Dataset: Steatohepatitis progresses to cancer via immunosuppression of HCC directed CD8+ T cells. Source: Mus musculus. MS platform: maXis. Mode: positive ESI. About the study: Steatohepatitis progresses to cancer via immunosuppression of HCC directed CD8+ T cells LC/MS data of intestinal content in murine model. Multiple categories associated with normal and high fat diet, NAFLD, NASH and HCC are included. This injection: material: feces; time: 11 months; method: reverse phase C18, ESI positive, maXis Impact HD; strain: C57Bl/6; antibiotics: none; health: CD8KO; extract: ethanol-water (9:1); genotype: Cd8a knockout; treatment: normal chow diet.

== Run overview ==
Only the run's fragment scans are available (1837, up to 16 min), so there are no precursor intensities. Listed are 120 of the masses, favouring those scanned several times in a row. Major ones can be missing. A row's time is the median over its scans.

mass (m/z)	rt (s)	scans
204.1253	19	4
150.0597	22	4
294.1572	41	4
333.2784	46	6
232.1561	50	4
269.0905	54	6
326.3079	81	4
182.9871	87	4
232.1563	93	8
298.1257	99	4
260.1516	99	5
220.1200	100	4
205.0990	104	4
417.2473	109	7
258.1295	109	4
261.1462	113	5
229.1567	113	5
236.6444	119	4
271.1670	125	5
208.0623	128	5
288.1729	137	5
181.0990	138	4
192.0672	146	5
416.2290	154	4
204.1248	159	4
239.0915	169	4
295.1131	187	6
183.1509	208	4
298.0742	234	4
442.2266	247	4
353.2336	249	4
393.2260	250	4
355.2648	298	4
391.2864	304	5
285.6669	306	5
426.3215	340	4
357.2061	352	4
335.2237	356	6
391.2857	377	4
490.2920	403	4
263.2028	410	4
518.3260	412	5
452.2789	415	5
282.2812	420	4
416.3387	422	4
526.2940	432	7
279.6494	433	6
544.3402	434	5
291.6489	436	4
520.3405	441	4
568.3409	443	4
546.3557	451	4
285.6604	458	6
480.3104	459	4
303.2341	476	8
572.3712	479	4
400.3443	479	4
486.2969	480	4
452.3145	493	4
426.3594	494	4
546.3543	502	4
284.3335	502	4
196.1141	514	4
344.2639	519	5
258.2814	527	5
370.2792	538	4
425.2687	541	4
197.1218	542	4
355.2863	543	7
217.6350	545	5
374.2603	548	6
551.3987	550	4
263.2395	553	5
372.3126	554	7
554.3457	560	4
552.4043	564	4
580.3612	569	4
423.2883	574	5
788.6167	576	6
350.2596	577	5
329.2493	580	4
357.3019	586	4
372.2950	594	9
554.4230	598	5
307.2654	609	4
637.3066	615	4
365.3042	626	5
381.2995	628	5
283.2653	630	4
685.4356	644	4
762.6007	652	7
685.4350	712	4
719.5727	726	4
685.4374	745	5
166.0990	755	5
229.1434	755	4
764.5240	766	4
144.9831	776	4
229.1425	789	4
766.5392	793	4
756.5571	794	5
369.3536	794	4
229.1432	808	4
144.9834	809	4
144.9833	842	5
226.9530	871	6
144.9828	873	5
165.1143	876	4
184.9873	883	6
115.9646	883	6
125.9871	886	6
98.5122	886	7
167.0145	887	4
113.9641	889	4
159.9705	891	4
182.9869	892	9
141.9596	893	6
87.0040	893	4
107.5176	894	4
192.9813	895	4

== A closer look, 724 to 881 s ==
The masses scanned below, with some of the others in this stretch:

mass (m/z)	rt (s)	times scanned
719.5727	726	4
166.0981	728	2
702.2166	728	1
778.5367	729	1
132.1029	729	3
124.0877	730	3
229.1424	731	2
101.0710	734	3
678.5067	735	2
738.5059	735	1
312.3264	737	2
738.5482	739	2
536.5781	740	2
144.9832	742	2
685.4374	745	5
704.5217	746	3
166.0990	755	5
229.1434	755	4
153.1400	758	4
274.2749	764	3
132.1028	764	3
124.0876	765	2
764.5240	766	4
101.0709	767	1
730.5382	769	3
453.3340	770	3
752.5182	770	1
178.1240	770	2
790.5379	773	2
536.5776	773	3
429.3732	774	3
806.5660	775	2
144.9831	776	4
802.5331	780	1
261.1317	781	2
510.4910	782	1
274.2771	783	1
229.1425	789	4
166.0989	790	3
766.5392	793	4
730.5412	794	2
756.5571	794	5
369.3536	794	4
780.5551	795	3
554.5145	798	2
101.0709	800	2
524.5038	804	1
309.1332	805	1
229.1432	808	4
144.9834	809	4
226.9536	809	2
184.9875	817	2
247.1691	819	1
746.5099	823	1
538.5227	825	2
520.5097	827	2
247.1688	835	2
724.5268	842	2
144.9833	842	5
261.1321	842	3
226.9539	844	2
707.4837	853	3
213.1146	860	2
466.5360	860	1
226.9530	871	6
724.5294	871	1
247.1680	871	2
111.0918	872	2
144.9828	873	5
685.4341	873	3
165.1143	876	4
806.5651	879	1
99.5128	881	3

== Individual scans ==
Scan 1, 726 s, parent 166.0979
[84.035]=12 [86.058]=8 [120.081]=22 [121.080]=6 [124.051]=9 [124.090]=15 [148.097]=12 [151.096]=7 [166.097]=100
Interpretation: Losses from the precursor: C3H6 to 124.051. Ion formula C8H12N3O+; adduct and structure open. This scan alone may not settle the call.

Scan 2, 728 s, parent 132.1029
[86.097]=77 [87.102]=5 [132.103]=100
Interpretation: Losses from the precursor: CH2O2 to 86.097. Tentatively Leucine, CC(C)CC(N)C(=O)O or a related isomer (C6H13NO2, [M+H]+).

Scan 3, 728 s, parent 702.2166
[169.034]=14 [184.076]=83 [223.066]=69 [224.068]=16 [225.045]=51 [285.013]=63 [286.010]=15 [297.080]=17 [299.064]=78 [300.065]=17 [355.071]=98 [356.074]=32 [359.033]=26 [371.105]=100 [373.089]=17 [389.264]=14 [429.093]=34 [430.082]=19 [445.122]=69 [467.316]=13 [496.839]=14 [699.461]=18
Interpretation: Likely siloxane background ion. This scan alone may not settle the call.

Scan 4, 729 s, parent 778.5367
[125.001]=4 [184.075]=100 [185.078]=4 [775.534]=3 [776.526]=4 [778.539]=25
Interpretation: Likely formula C44H76NO8P ([M+H]+, ion C44H77NO8P+). Class: Glycerophospholipids.

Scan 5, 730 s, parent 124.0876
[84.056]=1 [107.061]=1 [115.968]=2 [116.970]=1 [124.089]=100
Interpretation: Losses from the precursor: NH3 to 107.061. Likely formula C6H9N3 ([M+H]+, ion C6H10N3+).

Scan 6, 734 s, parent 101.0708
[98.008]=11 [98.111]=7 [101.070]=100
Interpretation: Best ion formula, uncertain: C4H9N2O+.

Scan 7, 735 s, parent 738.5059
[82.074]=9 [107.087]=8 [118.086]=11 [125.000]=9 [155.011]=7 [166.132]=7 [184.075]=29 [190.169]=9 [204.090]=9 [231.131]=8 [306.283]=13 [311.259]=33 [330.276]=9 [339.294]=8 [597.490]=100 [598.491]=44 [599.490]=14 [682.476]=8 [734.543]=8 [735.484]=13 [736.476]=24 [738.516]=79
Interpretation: Losses from the precursor: C2H8NO4P to 597.490. Best ion formula, uncertain: C41H73NO8P+.

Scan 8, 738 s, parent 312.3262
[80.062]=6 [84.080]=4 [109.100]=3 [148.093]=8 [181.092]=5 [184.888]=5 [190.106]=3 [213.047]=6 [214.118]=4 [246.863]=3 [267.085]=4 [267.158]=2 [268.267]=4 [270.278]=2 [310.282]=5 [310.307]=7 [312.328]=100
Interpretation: Losses from the precursor: C3H6 to 270.278. Best ion formula, uncertain: C20H42NO+. This scan alone may not settle the call.

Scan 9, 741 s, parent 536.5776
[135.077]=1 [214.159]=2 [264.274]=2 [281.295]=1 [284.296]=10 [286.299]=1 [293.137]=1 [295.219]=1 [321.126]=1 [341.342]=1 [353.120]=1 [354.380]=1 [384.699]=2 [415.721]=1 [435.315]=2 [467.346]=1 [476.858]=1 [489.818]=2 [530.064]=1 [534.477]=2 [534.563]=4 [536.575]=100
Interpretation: Best ion formula, uncertain: C36H74NO+.

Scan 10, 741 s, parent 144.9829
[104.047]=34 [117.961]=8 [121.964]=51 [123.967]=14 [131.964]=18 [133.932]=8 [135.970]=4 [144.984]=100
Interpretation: Best ion formula, uncertain: C2H7ClO3P+. This scan alone may not settle the call.

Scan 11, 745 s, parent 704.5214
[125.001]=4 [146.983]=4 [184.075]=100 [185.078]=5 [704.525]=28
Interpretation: Likely formula C38H74NO8P ([M+H]+, ion C38H75NO8P+).

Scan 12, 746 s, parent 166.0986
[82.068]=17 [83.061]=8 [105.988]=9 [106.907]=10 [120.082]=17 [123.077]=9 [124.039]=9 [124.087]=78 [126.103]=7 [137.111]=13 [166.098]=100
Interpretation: Losses from the precursor: C2H2O to 124.087. Likely formula C8H11N3O ([M+H]+, ion C8H12N3O+). This scan alone may not settle the call.
Ranked candidates for C8H11N3O [M+H]+:
- N-(4,6-dimethylpyrimidin-2-yl)acetamide, CC(=O)Nc1nc(C)cc(C)n1 (0.17)
- none of these (0.83)

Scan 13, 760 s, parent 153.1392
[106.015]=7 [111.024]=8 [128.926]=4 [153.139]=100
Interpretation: Best ion formula, uncertain: C9H17N2+. This scan alone may not settle the call.

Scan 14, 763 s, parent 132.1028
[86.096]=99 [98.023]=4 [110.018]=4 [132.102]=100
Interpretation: Losses from the precursor: CH2O2 to 86.096. Tentatively Leucine, CC(C)CC(N)C(=O)O or a related isomer (C6H13NO2, [M+H]+). This scan alone may not settle the call.

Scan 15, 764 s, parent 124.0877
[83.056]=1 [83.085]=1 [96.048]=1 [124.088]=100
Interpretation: Ion formula C6H10N3+; adduct and structure open. This scan alone may not settle the call.

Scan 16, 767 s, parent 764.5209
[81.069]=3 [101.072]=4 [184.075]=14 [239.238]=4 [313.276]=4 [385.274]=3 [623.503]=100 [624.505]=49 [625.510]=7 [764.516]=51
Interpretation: The ion is best explained as C43H75NO8P+.

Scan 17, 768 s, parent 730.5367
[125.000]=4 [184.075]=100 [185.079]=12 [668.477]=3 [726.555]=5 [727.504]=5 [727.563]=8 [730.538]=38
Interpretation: Likely formula C40H76NO8P ([M+H]+, ion C40H77NO8P+).

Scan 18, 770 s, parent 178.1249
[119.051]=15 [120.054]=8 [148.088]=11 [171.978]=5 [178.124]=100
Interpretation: Losses from the precursor: C3H9N to 119.051. Best ion formula, uncertain: C11H16NO+.

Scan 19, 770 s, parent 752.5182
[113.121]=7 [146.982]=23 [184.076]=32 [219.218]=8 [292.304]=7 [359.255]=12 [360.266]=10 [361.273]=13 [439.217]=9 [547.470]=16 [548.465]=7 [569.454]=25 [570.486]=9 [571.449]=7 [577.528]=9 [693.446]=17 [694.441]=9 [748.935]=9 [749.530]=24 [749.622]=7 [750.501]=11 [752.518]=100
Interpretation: Elutes with scan 17, and the two masses fit one molecule, C40H76NO8P, as [M+H]+ there and [M+Na]+ here. So this ion is probably C40H76NNaO8P+.

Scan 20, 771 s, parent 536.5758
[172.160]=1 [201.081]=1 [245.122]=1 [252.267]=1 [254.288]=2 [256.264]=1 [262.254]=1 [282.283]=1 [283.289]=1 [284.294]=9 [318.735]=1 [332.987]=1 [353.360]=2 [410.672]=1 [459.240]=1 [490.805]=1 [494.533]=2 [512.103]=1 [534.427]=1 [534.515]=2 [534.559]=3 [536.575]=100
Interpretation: Losses from the precursor: C3H6 to 494.533. Best ion formula, uncertain: C36H74NO+. This scan alone may not settle the call.
Ranked candidates for C36H73NO [M+H]+:
- N-octadecyloctadecanamide, CCCCCCCCCCCCCCCCCCNC(=O)CCCCCCCCCCCCCCCCC (0.24)
- 16-methyl-N-(16-methylheptadecyl)heptadecanamide, CC(C)CCCCCCCCCCCCCCCNC(=O)CCCCCCCCCCCCCCC(C)C (0.06)
- 36-aminohexatriacontan-18-one, CCCCCCCCCCCCCCCCCC(=O)CCCCCCCCCCCCCCCCCCN (0.03)
- none of these (0.67)

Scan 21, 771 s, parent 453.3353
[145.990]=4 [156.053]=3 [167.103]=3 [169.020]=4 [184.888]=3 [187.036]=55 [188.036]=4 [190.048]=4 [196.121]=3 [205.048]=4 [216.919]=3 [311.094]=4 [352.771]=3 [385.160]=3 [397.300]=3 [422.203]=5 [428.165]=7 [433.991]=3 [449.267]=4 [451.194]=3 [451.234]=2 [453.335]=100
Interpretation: Best ion formula, uncertain: C30H45O3+. This scan alone may not settle the call.

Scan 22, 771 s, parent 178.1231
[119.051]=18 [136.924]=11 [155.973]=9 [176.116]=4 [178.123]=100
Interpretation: Losses from the precursor: C3H9N to 119.051. Best ion formula, uncertain: C11H16NO+.

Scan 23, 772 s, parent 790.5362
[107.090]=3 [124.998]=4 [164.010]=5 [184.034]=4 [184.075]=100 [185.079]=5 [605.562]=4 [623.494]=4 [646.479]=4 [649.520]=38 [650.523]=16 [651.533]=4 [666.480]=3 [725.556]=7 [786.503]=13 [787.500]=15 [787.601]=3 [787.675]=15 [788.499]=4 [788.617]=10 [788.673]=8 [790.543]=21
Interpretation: Ion formula C45H77NO8P+; adduct and structure open.

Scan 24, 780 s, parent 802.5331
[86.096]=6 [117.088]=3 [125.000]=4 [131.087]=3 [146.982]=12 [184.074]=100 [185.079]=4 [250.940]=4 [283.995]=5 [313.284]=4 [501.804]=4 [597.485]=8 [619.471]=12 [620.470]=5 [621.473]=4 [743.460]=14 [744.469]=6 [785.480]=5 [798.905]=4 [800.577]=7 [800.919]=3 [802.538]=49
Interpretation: Ion formula C44H78NNaO8P+; adduct and structure open.

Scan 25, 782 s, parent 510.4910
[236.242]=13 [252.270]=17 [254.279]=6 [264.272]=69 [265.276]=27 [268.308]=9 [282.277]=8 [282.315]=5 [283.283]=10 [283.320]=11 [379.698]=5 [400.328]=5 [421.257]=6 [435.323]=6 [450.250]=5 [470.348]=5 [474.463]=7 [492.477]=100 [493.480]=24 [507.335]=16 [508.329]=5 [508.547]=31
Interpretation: Fragments are those of a ceramide. Mass fits Cer 18:1;O2/14:0, C32H63NO3, as [M+H]+.

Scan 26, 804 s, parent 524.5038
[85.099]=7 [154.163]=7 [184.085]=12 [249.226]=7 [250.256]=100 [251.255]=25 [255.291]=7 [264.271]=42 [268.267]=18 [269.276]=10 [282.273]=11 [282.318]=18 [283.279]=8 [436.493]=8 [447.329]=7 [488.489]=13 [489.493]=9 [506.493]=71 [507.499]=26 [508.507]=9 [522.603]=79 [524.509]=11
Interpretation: Likely formula C33H65NO3 ([M+H]+, ion C33H66NO3+).

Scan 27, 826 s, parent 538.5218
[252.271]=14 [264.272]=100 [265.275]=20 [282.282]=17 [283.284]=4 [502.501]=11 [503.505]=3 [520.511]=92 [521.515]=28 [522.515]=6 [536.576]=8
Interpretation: [M+H]+ of Cer 18:1;O2/16:0, C34H67NO3 (rule-based lipid annotation).

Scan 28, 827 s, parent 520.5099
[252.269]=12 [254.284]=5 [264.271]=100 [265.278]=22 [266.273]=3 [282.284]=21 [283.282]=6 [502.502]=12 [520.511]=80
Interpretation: Comes out with scan 27, and together they fit one molecule, C34H67NO3, as [M+H]+ there and [M+H-H2O]+ here. The ion is then C34H66NO2+.

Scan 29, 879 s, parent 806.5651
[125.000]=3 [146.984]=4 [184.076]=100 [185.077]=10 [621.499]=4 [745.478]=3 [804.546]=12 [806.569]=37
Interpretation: Likely formula C46H80NO8P ([M+H]+, ion C46H81NO8P+).

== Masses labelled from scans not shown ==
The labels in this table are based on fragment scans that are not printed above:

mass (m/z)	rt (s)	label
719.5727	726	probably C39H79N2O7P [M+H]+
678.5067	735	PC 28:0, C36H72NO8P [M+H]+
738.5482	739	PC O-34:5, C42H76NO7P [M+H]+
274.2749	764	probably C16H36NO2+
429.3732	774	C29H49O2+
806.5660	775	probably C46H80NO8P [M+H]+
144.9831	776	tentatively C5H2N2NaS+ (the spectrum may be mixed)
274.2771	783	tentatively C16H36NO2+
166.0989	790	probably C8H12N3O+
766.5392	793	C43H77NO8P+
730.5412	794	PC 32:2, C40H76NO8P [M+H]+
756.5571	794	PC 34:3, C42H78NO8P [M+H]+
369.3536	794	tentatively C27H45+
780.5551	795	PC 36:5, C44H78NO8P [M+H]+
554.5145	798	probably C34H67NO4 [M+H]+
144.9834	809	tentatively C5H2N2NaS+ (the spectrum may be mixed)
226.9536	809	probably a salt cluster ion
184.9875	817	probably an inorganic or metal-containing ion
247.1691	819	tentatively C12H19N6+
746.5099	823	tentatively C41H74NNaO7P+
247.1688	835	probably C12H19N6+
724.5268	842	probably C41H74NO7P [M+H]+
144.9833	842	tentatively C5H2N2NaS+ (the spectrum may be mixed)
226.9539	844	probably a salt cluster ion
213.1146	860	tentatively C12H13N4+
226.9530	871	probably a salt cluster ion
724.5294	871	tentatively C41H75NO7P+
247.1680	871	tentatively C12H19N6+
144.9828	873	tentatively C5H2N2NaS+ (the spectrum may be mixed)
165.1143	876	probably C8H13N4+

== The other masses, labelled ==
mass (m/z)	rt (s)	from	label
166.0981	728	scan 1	probably C8H12N3O+
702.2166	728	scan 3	probably a siloxane background ion
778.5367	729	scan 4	probably C44H76NO8P [M+H]+
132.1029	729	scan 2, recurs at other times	tentatively Leucine or an isomer, C6H13NO2 [M+H]+ (perhaps background, or a peak's tail)
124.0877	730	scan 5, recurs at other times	probably C6H9N3 [M+H]+ (perhaps background, or a peak's tail)
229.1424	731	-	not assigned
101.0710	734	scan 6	tentatively C4H9N2O+
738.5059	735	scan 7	tentatively C41H73NO8P+
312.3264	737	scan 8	tentatively C20H42NO+
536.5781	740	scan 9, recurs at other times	tentatively C36H74NO+ (perhaps background, or a peak's tail)
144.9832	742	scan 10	tentatively C2H7ClO3P+
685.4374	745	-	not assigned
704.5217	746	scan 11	probably C38H74NO8P [M+H]+
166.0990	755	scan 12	probably C8H11N3O [M+H]+
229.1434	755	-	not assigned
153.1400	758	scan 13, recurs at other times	tentatively C9H17N2+ (perhaps background, or a peak's tail)
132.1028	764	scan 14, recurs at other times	tentatively Leucine or an isomer, C6H13NO2 [M+H]+ (perhaps background, or a peak's tail)
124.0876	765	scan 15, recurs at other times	probably C6H10N3+ (perhaps background, or a peak's tail)
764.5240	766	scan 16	C43H75NO8P+
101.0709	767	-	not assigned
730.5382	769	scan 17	probably C40H76NO8P [M+H]+
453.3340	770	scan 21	tentatively C30H45O3+
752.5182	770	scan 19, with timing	probably [M+Na]+ of the molecule that gives 730.5382 (C40H76NO8P)
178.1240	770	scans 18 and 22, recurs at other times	tentatively C11H16NO+ (perhaps background, or a peak's tail)
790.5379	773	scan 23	C45H77NO8P+
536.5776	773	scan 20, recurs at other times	tentatively C36H74NO+ (perhaps background, or a peak's tail)
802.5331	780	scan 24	C44H78NNaO8P+
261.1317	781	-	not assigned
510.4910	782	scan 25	Cer 18:1;O2/14:0, C32H63NO3 [M+H]+
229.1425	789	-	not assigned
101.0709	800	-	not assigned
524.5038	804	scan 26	probably C33H65NO3 [M+H]+
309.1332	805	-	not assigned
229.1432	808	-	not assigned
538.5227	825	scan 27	Cer 18:1;O2/16:0, C34H67NO3 [M+H]+
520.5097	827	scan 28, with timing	probably [M+H-H2O]+ of the molecule that gives 538.5227 (Cer 18:1;O2/16:0)
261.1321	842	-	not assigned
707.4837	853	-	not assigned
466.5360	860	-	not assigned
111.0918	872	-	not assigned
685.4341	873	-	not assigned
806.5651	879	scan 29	probably C46H80NO8P [M+H]+
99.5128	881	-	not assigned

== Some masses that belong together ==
- At 769 s, 2 masses probably come from one molecule, C40H76NO8P: 730.5382 [M+H]+ and 752.5182 [M+Na]+.
- At 825 s, 2 masses probably come from one molecule, Cer 18:1;O2/16:0 (C34H67NO3): 538.5227 [M+H]+ and 520.5097 [M+H-H2O]+.